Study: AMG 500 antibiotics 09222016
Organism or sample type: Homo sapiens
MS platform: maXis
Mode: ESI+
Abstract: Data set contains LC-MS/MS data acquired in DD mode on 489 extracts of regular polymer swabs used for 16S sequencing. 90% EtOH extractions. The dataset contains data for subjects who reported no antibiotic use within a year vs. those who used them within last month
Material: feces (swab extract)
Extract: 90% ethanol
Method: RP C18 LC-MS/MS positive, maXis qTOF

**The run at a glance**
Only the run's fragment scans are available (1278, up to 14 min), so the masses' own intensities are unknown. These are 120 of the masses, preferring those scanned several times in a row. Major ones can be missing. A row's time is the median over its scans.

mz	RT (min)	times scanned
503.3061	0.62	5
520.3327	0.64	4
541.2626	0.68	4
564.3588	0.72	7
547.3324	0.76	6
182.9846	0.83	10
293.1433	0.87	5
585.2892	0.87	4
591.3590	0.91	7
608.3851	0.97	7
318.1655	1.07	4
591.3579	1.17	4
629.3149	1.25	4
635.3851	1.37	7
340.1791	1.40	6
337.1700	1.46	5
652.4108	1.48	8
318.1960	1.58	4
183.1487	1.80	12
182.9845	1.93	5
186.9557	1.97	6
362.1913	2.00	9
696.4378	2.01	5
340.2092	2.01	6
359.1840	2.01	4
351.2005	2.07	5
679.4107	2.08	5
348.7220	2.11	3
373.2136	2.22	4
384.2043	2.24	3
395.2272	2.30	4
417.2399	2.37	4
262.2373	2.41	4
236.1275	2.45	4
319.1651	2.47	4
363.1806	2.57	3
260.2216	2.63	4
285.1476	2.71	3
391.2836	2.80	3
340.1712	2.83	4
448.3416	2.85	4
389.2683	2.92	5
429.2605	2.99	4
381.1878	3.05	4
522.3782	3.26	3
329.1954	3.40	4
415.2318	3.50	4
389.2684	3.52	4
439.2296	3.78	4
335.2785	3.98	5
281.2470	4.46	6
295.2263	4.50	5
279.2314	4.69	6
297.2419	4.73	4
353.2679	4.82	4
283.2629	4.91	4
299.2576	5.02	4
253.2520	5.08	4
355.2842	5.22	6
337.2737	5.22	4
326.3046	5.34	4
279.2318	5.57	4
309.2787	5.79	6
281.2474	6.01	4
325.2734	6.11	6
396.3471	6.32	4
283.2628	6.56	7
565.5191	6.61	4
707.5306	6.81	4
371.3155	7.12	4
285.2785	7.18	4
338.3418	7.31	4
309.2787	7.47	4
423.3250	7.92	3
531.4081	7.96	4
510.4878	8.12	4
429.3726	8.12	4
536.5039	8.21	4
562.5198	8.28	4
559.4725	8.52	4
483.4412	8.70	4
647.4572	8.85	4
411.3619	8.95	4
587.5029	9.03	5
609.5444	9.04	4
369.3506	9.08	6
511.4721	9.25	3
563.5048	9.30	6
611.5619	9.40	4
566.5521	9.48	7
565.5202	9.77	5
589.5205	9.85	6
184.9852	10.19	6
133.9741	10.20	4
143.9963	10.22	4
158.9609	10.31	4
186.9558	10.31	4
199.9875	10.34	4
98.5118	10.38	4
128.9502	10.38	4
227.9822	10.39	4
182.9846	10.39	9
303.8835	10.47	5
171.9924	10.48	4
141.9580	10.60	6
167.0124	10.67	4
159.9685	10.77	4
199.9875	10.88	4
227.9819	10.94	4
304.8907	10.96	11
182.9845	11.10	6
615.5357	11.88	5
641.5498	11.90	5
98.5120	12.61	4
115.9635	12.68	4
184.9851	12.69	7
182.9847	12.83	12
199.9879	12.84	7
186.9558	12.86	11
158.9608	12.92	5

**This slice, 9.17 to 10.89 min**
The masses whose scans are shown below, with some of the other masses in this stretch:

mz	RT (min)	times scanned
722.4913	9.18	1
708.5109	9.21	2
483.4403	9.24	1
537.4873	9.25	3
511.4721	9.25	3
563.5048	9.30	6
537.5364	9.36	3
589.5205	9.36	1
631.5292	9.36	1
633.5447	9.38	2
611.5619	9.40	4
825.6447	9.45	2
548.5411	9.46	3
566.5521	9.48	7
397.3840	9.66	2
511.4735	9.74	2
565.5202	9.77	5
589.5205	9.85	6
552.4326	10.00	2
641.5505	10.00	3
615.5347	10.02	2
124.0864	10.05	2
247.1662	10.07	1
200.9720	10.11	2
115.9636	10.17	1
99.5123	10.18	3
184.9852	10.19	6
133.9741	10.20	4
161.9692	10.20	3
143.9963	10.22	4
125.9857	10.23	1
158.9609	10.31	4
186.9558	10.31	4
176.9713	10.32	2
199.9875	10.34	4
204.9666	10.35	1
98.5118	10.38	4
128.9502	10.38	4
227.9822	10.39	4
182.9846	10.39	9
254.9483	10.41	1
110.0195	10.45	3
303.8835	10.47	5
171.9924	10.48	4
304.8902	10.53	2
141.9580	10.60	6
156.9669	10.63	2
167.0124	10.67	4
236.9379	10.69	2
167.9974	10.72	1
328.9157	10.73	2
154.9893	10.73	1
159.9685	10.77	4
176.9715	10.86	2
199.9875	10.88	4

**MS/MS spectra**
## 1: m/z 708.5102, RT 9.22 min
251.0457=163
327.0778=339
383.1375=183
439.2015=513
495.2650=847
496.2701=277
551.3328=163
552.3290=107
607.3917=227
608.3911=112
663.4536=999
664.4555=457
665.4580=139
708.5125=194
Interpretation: Formula candidates: C44H71NO4P+, score 0.13.

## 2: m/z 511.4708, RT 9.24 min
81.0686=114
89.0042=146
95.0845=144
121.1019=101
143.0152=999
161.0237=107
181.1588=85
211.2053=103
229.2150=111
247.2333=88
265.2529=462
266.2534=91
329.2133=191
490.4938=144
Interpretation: Fragments with one fitting formula: 95.0845 C7H11+.

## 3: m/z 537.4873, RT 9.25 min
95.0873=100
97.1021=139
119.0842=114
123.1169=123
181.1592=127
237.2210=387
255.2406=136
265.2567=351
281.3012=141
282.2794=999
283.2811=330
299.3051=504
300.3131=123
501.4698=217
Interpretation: The ion is C34H65O4+.

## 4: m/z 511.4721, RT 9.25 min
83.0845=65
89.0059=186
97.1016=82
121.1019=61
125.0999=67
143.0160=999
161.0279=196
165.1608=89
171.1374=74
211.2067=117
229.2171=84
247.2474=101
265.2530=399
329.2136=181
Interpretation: Best ion formula, uncertain: C32H63O4+. Much of the strong signal is not assigned to this ion.

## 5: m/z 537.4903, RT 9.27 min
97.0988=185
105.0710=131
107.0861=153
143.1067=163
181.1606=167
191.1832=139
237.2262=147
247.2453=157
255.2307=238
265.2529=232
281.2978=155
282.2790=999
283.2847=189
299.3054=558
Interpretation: Fragments with one fitting formula: 143.1067 C8H15O2+.

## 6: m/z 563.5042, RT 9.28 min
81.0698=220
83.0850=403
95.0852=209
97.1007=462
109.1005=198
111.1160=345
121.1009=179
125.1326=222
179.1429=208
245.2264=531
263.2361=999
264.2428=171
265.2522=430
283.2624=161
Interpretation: The ion is C36H67O4+. Estimated probability 1.00. Class: Fatty Acyls.
Peak assignments: 81.0698: C6H9+; 83.0850: C6H11+; 95.0852: C7H11+; 97.1007: C7H13+; 109.1005: C8H13+; 111.1160: C8H15+; 121.1009: C9H13+; 125.1326: C9H17+; 179.1429: C12H19O+; 245.2264: C18H29+; 263.2361: C18H31O+; 265.2522: C18H33O+; 283.2624: C18H35O2+

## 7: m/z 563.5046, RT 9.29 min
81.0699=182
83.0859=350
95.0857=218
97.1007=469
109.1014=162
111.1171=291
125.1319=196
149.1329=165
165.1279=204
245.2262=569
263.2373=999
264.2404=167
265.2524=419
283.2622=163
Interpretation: The ion is C36H67O4+. Estimated probability 1.00. Class: Fatty Acyls.
Peak assignments: 81.0699: C6H9+; 83.0859: C6H11+; 95.0857: C7H11+; 97.1007: C7H13+; 109.1014: C8H13+; 111.1171: C8H15+; 125.1319: C9H17+; 245.2262: C18H29+; 265.2524: C18H33O+; 283.2622: C18H35O2+

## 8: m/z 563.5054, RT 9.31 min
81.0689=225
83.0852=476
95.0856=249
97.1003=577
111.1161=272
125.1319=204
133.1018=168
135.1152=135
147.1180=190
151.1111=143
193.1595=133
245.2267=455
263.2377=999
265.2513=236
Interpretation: The ion is C36H67O4+. Estimated probability 1.00. Class: Fatty Acyls.
Peak assignments: 81.0689: C6H9+; 83.0852: C6H11+; 95.0856: C7H11+; 97.1003: C7H13+; 111.1161: C8H15+; 125.1319: C9H17+; 151.1111: C10H15O+; 245.2267: C18H29+; 265.2513: C18H33O+

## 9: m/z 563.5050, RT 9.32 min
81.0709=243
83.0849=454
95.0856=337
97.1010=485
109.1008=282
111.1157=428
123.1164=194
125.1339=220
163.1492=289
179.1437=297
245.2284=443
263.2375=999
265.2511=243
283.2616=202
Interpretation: The ion is C36H67O4+. Estimated probability 1.00. Class: Fatty Acyls.
Peak assignments: 83.0849: C6H11+; 95.0856: C7H11+; 97.1010: C7H13+; 109.1008: C8H13+; 111.1157: C8H15+; 123.1164: C9H15+; 265.2511: C18H33O+; 283.2616: C18H35O2+

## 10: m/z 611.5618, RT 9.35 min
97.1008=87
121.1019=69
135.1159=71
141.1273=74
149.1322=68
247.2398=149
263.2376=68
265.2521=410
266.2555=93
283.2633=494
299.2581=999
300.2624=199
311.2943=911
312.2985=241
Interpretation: Best ion formula, uncertain: C38H75O5+. Estimated probability 0.58.
Peak assignments: 97.1008: C7H13+; 135.1159: C10H15+; 141.1273: C9H17O+; 149.1322: C11H17+; 265.2521: C18H33O+; 283.2633: C18H35O2+; 299.2581: C18H35O3+; 311.2943: C20H39O2+

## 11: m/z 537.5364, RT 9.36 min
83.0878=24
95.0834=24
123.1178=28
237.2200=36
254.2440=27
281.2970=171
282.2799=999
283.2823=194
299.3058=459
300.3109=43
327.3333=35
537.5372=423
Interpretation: The ion is C34H69N2O2+. A better scan would help confirm this.

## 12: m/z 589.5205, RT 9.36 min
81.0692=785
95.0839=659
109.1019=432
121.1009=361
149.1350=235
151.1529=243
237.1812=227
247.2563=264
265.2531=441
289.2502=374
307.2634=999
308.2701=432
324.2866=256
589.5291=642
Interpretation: Fragments with one fitting formula: 121.1009 C9H13+, 81.0692 C6H9+.

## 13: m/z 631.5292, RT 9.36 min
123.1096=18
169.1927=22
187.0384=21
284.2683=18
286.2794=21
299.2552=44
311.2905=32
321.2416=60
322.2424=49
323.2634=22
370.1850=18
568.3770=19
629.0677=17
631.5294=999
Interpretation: Best ion formula, uncertain: C40H71O5+.

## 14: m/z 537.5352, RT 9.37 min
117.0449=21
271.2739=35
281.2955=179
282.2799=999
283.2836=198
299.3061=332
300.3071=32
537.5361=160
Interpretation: The ion is C34H69N2O2+. A better scan would help confirm this.

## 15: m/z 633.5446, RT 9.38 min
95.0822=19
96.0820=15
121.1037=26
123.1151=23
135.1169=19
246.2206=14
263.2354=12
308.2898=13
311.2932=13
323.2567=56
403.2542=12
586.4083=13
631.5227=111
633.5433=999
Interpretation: Best ion formula, uncertain: C40H73O5+.

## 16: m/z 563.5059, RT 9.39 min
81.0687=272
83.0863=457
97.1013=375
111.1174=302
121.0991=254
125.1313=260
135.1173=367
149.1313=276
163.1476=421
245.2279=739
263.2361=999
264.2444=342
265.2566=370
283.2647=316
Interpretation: Best ion formula, uncertain: C36H67O4+. A better scan would help confirm this.

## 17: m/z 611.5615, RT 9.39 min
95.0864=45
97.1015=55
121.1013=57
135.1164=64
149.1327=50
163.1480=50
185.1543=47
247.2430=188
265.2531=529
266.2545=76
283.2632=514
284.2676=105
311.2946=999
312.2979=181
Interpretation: Best ion formula, uncertain: C38H75O5+. Estimated probability 0.58.
Peak assignments: 97.1015: C7H13+; 121.1013: C9H13+; 135.1164: C10H15+; 149.1327: C11H17+; 163.1480: C12H19+; 283.2632: C18H35O2+; 311.2946: C20H39O2+

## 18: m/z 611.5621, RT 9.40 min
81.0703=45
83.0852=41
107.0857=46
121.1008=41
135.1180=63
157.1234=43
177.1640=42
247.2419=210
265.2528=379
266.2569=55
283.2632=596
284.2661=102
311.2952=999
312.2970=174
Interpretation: Best ion formula, uncertain: C38H75O5+.

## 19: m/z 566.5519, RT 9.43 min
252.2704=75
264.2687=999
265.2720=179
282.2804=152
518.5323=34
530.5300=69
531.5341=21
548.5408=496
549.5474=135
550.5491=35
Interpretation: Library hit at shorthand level: Cer 18:1;O2/18:0 | C36H71NO3 | [M+H]+. (ceramide).
Peak assignments: 264.2687: C18H34N+; 530.5300: C36H68NO+ (2 H2O lost); 548.5408: C36H70NO2+ (H2O lost)

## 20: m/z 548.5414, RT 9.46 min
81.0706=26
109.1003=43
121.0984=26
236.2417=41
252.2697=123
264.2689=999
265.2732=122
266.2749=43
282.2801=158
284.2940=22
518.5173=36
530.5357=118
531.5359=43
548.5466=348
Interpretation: Elutes with scan 19, and the two masses fit one molecule, C36H71NO3, as [M+H]+ there and [M+H-H2O]+ here. So this ion is probably C36H70NO2+.

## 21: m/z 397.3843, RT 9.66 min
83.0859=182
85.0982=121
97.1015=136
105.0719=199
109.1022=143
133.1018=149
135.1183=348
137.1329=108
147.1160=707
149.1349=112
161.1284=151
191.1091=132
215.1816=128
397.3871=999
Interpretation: Fragments with one fitting formula: 147.1160 C11H15+, 97.1015 C7H13+, 83.0859 C6H11+.

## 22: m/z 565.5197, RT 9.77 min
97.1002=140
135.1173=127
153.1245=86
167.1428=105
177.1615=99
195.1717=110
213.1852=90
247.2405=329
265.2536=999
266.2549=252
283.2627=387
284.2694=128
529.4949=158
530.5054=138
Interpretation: The ion is C36H69O4+. Estimated probability 0.96. Class: Fatty Acyls. A better scan would help confirm this.
Peak assignments: 97.1002: C7H13+; 135.1173: C10H15+; 167.1428: C11H19O+; 213.1852: C13H25O2+; 247.2405: C18H31+; 283.2627: C18H35O2+; 529.4949: C36H65O2+ (2 H2O lost); 530.5054: C36H66O2+•

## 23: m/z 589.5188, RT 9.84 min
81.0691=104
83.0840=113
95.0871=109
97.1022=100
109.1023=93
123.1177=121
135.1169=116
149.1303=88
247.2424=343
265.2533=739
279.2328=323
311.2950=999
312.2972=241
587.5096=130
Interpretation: Best ion formula, uncertain: C38H69O4+. A better scan would help confirm this.

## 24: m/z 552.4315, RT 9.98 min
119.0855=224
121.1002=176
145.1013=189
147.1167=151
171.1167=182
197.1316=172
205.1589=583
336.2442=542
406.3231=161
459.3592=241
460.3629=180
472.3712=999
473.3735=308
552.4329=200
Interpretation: Fragments with one fitting formula: 171.1167 C13H15+, 147.1167 C11H15+, 145.1013 C11H13+, 121.1002 C9H13+, 119.0855 C9H11+.

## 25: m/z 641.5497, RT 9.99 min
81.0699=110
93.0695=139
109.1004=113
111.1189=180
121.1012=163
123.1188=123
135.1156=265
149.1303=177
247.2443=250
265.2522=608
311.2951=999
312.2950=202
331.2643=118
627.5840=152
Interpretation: Fragments with one fitting formula: 121.1012 C9H13+, 109.1004 C8H13+, 93.0695 C7H9+, 81.0699 C6H9+.

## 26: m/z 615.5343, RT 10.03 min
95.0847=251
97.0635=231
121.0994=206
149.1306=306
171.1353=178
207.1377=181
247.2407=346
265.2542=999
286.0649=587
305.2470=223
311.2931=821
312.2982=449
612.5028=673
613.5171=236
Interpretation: Best ion formula, uncertain: C40H71O4+.

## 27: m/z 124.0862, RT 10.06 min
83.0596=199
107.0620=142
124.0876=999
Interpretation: The ion is C6H10N3+. A better scan would help confirm this. Estimated probability 0.92.
Peak assignments: 83.0596: C4H7N2+ (C2H3N lost); 124.0876: precursor

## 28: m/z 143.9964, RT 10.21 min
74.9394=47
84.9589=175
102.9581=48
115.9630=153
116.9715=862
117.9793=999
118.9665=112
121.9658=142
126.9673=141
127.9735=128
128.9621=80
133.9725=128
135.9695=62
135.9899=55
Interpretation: Reads as inorganic or metal-containing ion. Estimated probability 0.80.

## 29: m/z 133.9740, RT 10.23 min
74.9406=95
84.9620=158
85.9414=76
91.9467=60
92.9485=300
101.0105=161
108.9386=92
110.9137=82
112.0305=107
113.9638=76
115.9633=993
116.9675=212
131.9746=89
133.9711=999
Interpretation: Reads as inorganic or metal-containing ion. Estimated probability 0.80.

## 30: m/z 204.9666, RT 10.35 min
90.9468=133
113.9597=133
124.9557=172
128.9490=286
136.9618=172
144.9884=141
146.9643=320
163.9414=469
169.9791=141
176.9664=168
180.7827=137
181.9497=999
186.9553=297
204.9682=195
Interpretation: Reads as inorganic or metal-containing ion. Estimated probability 0.65.

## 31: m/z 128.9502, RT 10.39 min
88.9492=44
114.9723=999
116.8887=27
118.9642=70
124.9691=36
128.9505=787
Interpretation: Best ion formula, uncertain: C2H3Cl2O2+. A better scan would help confirm this. Much of the strong signal is not assigned to this ion.

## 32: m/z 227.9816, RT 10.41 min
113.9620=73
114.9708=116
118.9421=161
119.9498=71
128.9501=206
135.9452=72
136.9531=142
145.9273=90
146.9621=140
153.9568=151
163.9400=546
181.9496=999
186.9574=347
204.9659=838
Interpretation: Reads as inorganic or metal-containing ion. Estimated probability 0.80.

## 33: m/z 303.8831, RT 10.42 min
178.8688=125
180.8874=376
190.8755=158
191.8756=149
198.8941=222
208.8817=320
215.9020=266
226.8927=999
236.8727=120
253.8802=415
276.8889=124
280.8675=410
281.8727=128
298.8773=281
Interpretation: Reads as inorganic or metal-containing ion. Estimated probability 0.80.

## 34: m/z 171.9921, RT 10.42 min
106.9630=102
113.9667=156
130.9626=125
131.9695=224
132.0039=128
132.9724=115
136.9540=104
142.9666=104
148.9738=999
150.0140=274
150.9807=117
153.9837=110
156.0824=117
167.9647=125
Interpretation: Reads as inorganic or metal-containing ion. Estimated probability 0.65.

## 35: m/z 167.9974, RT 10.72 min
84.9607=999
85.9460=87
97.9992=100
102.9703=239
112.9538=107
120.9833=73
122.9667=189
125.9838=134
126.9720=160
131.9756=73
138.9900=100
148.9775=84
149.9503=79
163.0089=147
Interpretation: Reads as inorganic or metal-containing ion. Estimated probability 0.80.

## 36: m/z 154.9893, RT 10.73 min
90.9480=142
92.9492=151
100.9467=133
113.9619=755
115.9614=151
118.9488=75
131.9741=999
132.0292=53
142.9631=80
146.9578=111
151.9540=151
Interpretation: Reads as inorganic or metal-containing ion. Estimated probability 0.80.

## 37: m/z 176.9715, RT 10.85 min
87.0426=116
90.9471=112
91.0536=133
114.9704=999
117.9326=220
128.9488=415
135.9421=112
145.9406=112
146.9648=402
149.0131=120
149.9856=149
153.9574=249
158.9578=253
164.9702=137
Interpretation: Reads as inorganic or metal-containing ion. Estimated probability 0.80.

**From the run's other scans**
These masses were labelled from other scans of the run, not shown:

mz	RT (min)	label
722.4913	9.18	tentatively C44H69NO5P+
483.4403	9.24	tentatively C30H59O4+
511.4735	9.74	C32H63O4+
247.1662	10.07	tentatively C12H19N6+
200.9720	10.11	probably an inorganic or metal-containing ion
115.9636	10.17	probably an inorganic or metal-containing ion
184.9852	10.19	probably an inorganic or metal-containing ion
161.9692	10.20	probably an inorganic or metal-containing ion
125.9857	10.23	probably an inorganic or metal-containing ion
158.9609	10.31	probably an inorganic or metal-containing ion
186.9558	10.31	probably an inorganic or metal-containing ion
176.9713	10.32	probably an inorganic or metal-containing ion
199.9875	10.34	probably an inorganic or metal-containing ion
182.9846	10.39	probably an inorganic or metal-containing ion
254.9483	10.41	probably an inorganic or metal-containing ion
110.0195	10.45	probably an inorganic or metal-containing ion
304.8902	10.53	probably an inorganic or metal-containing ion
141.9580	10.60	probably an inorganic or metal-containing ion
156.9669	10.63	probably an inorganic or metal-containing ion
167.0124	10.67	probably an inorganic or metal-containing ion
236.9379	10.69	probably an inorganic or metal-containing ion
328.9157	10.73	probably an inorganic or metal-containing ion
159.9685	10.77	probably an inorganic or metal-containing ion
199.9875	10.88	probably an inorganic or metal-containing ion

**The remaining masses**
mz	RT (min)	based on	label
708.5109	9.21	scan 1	not assigned
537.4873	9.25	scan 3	probably C34H65O4+
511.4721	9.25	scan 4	tentatively C32H63O4+ (the spectrum may be mixed)
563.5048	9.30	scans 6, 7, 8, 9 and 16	C36H67O4+
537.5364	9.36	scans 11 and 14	probably C34H69N2O2+
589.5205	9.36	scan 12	not assigned
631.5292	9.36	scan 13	tentatively C40H71O5+
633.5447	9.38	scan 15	tentatively C40H73O5+
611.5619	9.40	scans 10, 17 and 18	tentatively C38H75O5+
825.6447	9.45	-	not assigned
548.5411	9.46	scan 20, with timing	probably [M+H-H2O]+ of the molecule that gives 566.5521 (putatively Cer 18:1;O2/18:0)
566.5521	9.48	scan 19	putatively Cer 18:1;O2/18:0, C36H71NO3 [M+H]+
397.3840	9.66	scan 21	not assigned
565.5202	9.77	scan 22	probably C36H69O4+
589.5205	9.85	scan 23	tentatively C38H69O4+
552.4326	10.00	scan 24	not assigned
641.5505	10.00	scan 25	not assigned
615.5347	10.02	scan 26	tentatively C40H71O4+
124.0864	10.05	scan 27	probably C6H10N3+
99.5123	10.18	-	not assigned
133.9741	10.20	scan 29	probably an inorganic or metal-containing ion
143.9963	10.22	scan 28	probably an inorganic or metal-containing ion
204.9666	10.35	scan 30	probably an inorganic or metal-containing ion
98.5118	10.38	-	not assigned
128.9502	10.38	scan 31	tentatively C2H3Cl2O2+ (the spectrum may be mixed)
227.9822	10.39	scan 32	probably an inorganic or metal-containing ion
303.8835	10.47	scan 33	probably an inorganic or metal-containing ion
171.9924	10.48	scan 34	probably an inorganic or metal-containing ion
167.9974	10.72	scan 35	probably an inorganic or metal-containing ion
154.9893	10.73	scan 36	probably an inorganic or metal-containing ion
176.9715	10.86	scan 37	probably an inorganic or metal-containing ion

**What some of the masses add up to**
- At 9.48 min, 2 masses probably come from one molecule, putatively Cer 18:1;O2/18:0 (C36H71NO3): 566.5521 [M+H]+ and 548.5411 [M+H-H2O]+.